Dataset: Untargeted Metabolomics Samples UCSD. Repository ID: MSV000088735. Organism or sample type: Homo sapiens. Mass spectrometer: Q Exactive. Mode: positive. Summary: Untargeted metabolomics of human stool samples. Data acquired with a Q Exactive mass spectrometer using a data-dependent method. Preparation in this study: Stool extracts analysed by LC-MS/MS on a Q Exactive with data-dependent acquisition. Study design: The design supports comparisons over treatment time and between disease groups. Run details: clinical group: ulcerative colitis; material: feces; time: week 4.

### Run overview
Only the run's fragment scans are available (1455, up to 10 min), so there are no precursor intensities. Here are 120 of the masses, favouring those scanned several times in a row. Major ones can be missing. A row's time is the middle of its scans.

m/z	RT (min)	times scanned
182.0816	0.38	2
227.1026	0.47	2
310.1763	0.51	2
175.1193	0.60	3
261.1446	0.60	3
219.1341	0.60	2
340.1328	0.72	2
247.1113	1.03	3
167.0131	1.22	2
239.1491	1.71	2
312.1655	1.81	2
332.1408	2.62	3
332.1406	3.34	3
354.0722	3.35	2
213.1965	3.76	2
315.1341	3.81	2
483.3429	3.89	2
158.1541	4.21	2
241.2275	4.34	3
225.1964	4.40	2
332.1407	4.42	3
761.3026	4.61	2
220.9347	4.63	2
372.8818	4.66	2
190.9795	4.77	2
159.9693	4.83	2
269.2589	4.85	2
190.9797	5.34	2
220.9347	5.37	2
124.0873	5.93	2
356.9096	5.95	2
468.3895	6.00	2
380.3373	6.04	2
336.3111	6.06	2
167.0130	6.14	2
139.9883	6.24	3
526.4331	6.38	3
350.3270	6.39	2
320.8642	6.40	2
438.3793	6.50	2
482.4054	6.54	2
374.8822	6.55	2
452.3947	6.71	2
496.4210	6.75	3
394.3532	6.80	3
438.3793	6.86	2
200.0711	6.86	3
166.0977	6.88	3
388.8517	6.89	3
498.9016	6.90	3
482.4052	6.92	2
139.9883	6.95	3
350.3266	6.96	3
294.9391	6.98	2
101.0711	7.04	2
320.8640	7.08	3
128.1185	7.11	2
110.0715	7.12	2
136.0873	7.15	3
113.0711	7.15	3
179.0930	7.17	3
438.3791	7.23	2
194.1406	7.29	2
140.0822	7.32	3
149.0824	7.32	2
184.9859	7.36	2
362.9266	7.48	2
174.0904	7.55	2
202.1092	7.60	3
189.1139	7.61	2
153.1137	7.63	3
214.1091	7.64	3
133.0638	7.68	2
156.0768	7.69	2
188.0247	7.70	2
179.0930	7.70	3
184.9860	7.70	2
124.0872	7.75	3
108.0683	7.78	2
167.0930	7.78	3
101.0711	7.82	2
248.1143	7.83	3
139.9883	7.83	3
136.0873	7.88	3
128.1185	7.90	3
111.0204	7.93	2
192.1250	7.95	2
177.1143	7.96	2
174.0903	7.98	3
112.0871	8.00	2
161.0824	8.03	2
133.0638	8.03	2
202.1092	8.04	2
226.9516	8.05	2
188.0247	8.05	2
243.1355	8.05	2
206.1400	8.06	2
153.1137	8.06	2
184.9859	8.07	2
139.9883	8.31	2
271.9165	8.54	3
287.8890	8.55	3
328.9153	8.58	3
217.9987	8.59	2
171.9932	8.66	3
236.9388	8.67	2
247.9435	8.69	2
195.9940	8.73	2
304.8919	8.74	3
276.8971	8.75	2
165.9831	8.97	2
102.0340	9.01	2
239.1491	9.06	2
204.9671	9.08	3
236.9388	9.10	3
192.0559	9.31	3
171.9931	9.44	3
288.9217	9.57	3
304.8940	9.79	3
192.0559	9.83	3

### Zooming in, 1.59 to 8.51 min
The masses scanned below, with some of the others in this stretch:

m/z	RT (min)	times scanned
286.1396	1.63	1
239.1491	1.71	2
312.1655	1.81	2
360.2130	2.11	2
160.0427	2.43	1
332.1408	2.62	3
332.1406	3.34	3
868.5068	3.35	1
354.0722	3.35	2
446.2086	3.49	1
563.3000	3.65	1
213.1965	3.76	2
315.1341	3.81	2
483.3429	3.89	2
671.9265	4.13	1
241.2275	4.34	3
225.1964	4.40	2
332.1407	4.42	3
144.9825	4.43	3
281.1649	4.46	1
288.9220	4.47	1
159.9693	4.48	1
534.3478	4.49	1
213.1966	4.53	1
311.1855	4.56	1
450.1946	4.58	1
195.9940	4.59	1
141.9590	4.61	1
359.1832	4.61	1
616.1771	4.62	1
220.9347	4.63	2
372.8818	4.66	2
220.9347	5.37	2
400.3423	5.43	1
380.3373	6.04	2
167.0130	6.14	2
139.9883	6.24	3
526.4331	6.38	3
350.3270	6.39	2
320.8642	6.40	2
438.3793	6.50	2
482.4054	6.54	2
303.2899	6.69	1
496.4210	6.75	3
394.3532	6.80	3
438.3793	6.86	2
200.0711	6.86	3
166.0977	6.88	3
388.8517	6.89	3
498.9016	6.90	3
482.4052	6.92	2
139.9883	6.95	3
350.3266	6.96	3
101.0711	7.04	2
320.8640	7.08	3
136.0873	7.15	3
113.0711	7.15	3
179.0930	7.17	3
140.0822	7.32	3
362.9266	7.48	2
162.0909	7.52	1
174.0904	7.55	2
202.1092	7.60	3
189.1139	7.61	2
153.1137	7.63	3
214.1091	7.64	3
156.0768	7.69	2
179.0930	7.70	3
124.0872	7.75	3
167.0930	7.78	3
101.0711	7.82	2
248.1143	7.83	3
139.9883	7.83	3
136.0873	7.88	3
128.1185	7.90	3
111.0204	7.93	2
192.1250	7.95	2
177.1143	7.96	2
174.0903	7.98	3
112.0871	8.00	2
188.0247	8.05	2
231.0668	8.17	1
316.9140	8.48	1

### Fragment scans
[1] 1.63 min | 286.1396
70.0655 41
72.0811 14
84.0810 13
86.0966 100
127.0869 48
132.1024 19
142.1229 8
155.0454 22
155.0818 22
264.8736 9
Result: Tentative composition C12H20N3O5+. A better scan would help confirm this.
Peaks:
- 70.0655 C4H8N+
- 72.0811 C4H10N+
- 84.0810 C5H10N+
- 86.0966 C5H12N+
- 127.0869 C6H11N2O+
- 132.1024 C6H14NO2+
- 142.1229 C8H16NO+
- 155.0454 C6H7N2O3+
- 155.0818 C7H11N2O2+
Ranked candidates for C12H19N3O5 [M+H]+:
- CC(C)CC(NC(=O)CCC1NC(=O)NC1=O)C(=O)O: 25%
- none of these: 75%

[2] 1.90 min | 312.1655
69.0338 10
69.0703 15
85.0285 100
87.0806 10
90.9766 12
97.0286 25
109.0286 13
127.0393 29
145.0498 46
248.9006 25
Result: C12H26NO8+; most likely C12H22O8 as [M+NH4]+. No structure assigned.
Peaks:
- 69.0338 C4H5O+
- 69.0703 C5H9+
- 85.0285 C4H5O2+
- 87.0806 C5H11O+
- 97.0286 C5H5O2+
- 109.0286 C6H5O2+
- 127.0393 C6H7O3+
- 145.0498 C6H9O4+

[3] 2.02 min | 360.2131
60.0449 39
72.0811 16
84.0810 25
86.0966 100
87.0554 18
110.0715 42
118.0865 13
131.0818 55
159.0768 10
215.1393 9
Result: C16H30N3O6+; most likely C16H29N3O6 as [M+H]+. No structure assigned.
Peaks:
- 60.0449 C2H6NO+
- 72.0811 C4H10N+
- 84.0810 C5H10N+
- 86.0966 C5H12N+
- 87.0554 C3H7N2O+
- 110.0715 C5H8N3+
- 118.0865 C5H12NO2+
- 131.0818 C5H11N2O2+
- 159.0768 C6H11N2O3+
- 215.1393 C10H19N2O3+
Ranked candidates for C16H29N3O6 [M+H]+:
- CC(=O)NC(CO)C(=O)NC(CC(C)C)C(=O)NC(C(=O)O)C(C)C: 16%
- Leu-Glu-Val, CC(C)CC(N)C(=O)NC(CCC(=O)O)C(=O)NC(C(=O)O)C(C)C: 4%
- none of these: 80%

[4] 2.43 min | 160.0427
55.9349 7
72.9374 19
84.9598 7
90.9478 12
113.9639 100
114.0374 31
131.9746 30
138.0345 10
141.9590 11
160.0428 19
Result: Reads as chromium adduct ion (CrC4H14NO2+).

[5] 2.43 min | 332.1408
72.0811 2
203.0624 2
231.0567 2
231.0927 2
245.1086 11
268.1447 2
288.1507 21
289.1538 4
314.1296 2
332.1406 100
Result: C17H19FN3O3+; most likely C17H18FN3O3 as [M+H]+. No structure assigned. Class: Quinolines and derivatives.
Peaks:
- 72.0811 C4H10N+
- 203.0624 C11H8FN2O+
- 231.0567 C12H8FN2O2+
- 268.1447 C16H18N3O+
- 288.1507 C16H19FN3O+
- 314.1296 C17H17FN3O2+
- 332.1406 precursor

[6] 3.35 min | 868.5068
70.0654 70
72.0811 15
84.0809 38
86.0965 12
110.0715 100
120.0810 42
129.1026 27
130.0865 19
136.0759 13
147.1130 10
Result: Fragments with one fitting formula: 147.1130 C6H15N2O2+, 136.0759 C8H10NO+, 130.0865 C6H12NO2+, 129.1026 C6H13N2O+, 120.0810 C8H10N+, 110.0715 C5H8N3+, 86.0965 C5H12N+, 84.0809 C5H10N+, 72.0811 C4H10N+, 70.0654 C4H8N+. Commonly read as 120.0810 (phenylalanine immonium), 110.0715 (histidine immonium), 84.0809 (lysine or pipecolate immonium), though other structures fit. No confident formula. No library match.

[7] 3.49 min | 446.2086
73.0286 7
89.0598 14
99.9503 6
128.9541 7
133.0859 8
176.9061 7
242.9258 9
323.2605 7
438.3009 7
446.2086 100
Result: The ion is C21H33N3NaO4S+. Another ion of the same compound would help confirm this.

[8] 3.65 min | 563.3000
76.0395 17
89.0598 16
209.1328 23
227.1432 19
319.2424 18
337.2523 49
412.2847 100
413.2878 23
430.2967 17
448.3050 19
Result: Tentative composition C26H47N2O9S+. Class: Steroids and steroid derivatives.
Peaks:
- 76.0395 C2H6NO2+
- 89.0598 C4H9O2+
- 227.1432 C16H19O+

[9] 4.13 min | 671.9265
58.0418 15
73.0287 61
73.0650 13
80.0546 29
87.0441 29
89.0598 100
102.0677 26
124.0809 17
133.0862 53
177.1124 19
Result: Fragments with one fitting formula: 133.0862 C6H13O3+, 89.0598 C4H9O2+, 87.0441 C4H7O2+, 73.0650 C4H9O+, 73.0287 C3H5O2+. Commonly read as 133.0862 (polyethylene glycol unit), 89.0598 (polyethylene glycol unit), though other structures fit. No confident formula. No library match.

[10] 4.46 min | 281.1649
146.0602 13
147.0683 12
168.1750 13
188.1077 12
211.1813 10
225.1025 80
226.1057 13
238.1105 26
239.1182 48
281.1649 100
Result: Tentative composition C18H21N2O+.
Peaks:
- 146.0602 C9H8NO+
- 147.0683 C9H9NO+•
- 188.1077 C12H14NO+
- 225.1025 C14H13N2O+
- 238.1105 C15H14N2O+•
- 239.1182 C15H15N2O+
- 281.1649 precursor

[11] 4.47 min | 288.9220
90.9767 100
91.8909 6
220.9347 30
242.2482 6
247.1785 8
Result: Reads as inorganic or metal-containing ion.

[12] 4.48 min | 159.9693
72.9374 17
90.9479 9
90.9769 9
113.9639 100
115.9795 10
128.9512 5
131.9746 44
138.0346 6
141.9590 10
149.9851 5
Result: Reads as inorganic or metal-containing ion.

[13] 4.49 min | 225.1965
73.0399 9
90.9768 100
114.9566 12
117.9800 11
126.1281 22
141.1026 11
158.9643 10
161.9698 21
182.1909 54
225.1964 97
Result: Tentative composition C13H25N2O+. This spectrum alone may not be enough to confirm it.

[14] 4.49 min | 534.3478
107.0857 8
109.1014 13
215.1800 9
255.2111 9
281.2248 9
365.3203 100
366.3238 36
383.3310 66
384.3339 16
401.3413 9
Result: The ion is C27H52NO7S+. A better scan would help confirm this.

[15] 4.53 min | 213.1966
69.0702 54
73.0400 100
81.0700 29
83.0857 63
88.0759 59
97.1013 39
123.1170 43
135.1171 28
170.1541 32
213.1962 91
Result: C12H25N2O+; most likely C12H24N2O as [M+H]+. No structure assigned.
Peaks:
- 69.0702 C5H9+
- 73.0400 C2H5N2O+
- 81.0700 C6H9+
- 83.0857 C6H11+
- 88.0759 C4H10NO+
- 97.1013 C7H13+
- 123.1170 C9H15+
- 135.1171 C10H15+
- 170.1541 C10H20NO+
- 213.1962 precursor

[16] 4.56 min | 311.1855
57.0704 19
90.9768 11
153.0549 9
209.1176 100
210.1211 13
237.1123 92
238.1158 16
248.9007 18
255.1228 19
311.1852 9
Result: C17H27O5+; most likely C17H26O5 as [M+H]+. No structure assigned.
Peaks:
- 57.0704 C4H9+
- 153.0549 C8H9O3+
- 209.1176 C12H17O3+
- 237.1123 C13H17O4+
- 255.1228 C13H19O5+
- 311.1852 precursor

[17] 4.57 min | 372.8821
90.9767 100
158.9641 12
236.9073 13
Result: Reads as inorganic or metal-containing ion.

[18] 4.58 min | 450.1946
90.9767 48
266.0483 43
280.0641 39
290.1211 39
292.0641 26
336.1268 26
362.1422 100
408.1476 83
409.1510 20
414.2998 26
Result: Tentative composition C23H32NO6S+.
Peaks:
- 266.0483 C12H12NO4S+
- 280.0641 C13H14NO4S+
- 290.1211 C16H20NO2S+
- 292.0641 C14H14NO4S+
- 336.1268 C17H22NO4S+
- 362.1422 C19H24NO4S+
- 408.1476 C20H26NO6S+

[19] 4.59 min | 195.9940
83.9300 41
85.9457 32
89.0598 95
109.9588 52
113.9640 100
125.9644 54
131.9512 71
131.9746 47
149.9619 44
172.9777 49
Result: Reads as inorganic or metal-containing ion.

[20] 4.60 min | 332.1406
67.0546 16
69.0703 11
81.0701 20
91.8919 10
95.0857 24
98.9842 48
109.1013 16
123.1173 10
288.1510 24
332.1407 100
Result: C17H19FN3O3+; most likely C17H18FN3O3 as [M+H]+. No structure assigned. A better scan would help confirm this.
Peaks:
- 67.0546 C5H7+
- 69.0703 C5H9+
- 81.0701 C6H9+
- 95.0857 C7H11+
- 109.1013 C8H13+
- 123.1173 C9H15+
- 288.1510 C16H19FN3O+
- 332.1407 precursor

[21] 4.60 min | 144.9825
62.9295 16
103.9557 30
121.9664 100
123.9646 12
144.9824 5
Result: Reads as inorganic or metal-containing ion.

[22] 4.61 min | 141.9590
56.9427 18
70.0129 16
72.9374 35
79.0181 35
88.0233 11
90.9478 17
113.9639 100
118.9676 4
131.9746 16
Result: Reads as inorganic or metal-containing ion.

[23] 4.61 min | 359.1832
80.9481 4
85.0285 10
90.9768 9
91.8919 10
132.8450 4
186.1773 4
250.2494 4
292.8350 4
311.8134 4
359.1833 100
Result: Tentative composition C19H28NaO5+. A better scan would help confirm this.

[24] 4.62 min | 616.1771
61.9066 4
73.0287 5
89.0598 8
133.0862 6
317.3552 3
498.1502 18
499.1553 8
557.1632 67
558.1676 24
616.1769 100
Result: Fragments with one fitting formula: 133.0862 C6H13O3+, 89.0598 C4H9O2+, 73.0287 C3H5O2+. No confident formula. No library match.

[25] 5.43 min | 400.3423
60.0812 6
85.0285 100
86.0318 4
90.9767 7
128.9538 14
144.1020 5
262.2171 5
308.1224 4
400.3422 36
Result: The ion is C23H46NO4+. A better scan would help confirm this.
Peaks:
- 60.0812 C3H10N+
- 85.0285 C4H5O2+
- 144.1020 C7H14NO2+
- 400.3422 precursor

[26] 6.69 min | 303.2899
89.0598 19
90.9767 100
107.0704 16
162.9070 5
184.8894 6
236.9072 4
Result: Tentative composition C18H39O3+. This spectrum alone may not be enough to confirm it. Much of the strong signal is not assigned to this ion.

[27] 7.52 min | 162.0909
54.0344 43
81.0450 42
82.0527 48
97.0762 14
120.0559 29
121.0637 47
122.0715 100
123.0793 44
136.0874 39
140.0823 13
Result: Fragments with one fitting formula: 122.0715 C6H8N3+, 120.0559 C6H6N3+. No confident formula. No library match.

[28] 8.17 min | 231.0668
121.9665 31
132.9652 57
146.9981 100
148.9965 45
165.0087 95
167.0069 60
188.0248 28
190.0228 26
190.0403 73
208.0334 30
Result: Reads as iron adduct ion (FeC7H17N3O2+).

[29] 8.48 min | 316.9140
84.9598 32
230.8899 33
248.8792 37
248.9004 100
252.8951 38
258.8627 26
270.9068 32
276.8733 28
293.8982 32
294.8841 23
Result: Reads as inorganic or metal-containing ion.

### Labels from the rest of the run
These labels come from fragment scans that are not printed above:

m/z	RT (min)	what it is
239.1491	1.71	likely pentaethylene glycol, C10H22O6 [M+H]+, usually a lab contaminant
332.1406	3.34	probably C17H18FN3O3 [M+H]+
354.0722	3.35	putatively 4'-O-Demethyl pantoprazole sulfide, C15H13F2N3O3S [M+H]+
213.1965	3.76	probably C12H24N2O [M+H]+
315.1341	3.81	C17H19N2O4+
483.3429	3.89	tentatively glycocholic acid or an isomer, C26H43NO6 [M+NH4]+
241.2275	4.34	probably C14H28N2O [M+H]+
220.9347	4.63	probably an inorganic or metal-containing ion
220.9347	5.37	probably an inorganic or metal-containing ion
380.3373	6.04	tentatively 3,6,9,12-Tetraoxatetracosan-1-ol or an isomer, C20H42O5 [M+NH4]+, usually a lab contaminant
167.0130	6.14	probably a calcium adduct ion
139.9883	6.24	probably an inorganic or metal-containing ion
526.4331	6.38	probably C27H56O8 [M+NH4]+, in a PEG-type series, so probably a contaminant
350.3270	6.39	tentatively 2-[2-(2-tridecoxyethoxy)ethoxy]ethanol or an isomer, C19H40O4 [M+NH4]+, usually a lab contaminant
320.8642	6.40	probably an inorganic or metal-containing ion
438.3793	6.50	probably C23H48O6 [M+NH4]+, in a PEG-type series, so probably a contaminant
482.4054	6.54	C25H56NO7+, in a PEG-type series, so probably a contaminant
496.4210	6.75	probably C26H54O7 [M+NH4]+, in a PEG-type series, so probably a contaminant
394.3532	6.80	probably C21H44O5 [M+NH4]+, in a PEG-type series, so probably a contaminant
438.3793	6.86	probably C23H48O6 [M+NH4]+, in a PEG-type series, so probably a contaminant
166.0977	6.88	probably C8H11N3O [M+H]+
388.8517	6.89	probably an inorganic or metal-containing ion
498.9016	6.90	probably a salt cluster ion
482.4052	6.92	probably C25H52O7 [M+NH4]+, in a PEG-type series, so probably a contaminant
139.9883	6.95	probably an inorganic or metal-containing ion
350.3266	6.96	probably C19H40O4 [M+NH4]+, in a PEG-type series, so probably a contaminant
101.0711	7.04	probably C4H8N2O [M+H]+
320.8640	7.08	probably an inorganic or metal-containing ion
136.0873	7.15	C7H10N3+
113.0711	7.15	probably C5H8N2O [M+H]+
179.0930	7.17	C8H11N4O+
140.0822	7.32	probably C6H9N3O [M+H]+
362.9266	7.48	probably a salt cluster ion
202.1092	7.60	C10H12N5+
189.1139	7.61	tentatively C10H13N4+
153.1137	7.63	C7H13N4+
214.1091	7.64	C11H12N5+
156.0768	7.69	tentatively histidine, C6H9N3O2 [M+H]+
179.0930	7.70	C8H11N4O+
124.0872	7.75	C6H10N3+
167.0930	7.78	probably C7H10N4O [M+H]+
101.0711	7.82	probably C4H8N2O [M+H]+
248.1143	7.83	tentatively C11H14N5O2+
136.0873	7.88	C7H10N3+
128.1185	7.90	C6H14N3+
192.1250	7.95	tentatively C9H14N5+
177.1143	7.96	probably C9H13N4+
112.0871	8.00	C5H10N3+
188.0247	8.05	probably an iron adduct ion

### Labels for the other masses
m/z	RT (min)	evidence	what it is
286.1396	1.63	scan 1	tentatively C12H20N3O5+
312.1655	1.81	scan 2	probably C12H22O8 [M+NH4]+
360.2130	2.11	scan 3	probably C16H29N3O6 [M+H]+
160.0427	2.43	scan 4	probably a chromium adduct ion
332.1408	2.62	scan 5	probably C17H18FN3O3 [M+H]+
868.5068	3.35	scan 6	unknown
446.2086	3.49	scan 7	probably C21H33N3NaO4S+
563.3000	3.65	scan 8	tentatively C26H47N2O9S+
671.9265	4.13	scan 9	unknown
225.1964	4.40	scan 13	tentatively C13H25N2O+
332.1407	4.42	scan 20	probably C17H18FN3O3 [M+H]+
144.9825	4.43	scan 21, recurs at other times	probably an inorganic or metal-containing ion (perhaps background, or a peak's tail)
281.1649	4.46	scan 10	tentatively C18H21N2O+
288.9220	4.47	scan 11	probably an inorganic or metal-containing ion
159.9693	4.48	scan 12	probably an inorganic or metal-containing ion
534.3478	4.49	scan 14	probably C27H52NO7S+
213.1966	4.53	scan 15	probably C12H24N2O [M+H]+
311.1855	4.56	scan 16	probably C17H26O5 [M+H]+
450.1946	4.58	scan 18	tentatively C23H32NO6S+
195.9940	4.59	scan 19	probably an inorganic or metal-containing ion
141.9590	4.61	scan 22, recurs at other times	probably an inorganic or metal-containing ion (perhaps background, or a peak's tail)
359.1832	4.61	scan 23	tentatively C19H28NaO5+
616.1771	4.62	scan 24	unknown
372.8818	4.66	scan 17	probably an inorganic or metal-containing ion
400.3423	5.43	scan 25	probably C23H46NO4+
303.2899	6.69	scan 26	tentatively C18H39O3+ (the spectrum may be mixed)
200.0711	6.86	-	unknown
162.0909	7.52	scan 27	unknown
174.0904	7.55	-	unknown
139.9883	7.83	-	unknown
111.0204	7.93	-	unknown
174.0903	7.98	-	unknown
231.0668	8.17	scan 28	probably an iron adduct ion
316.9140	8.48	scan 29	probably an inorganic or metal-containing ion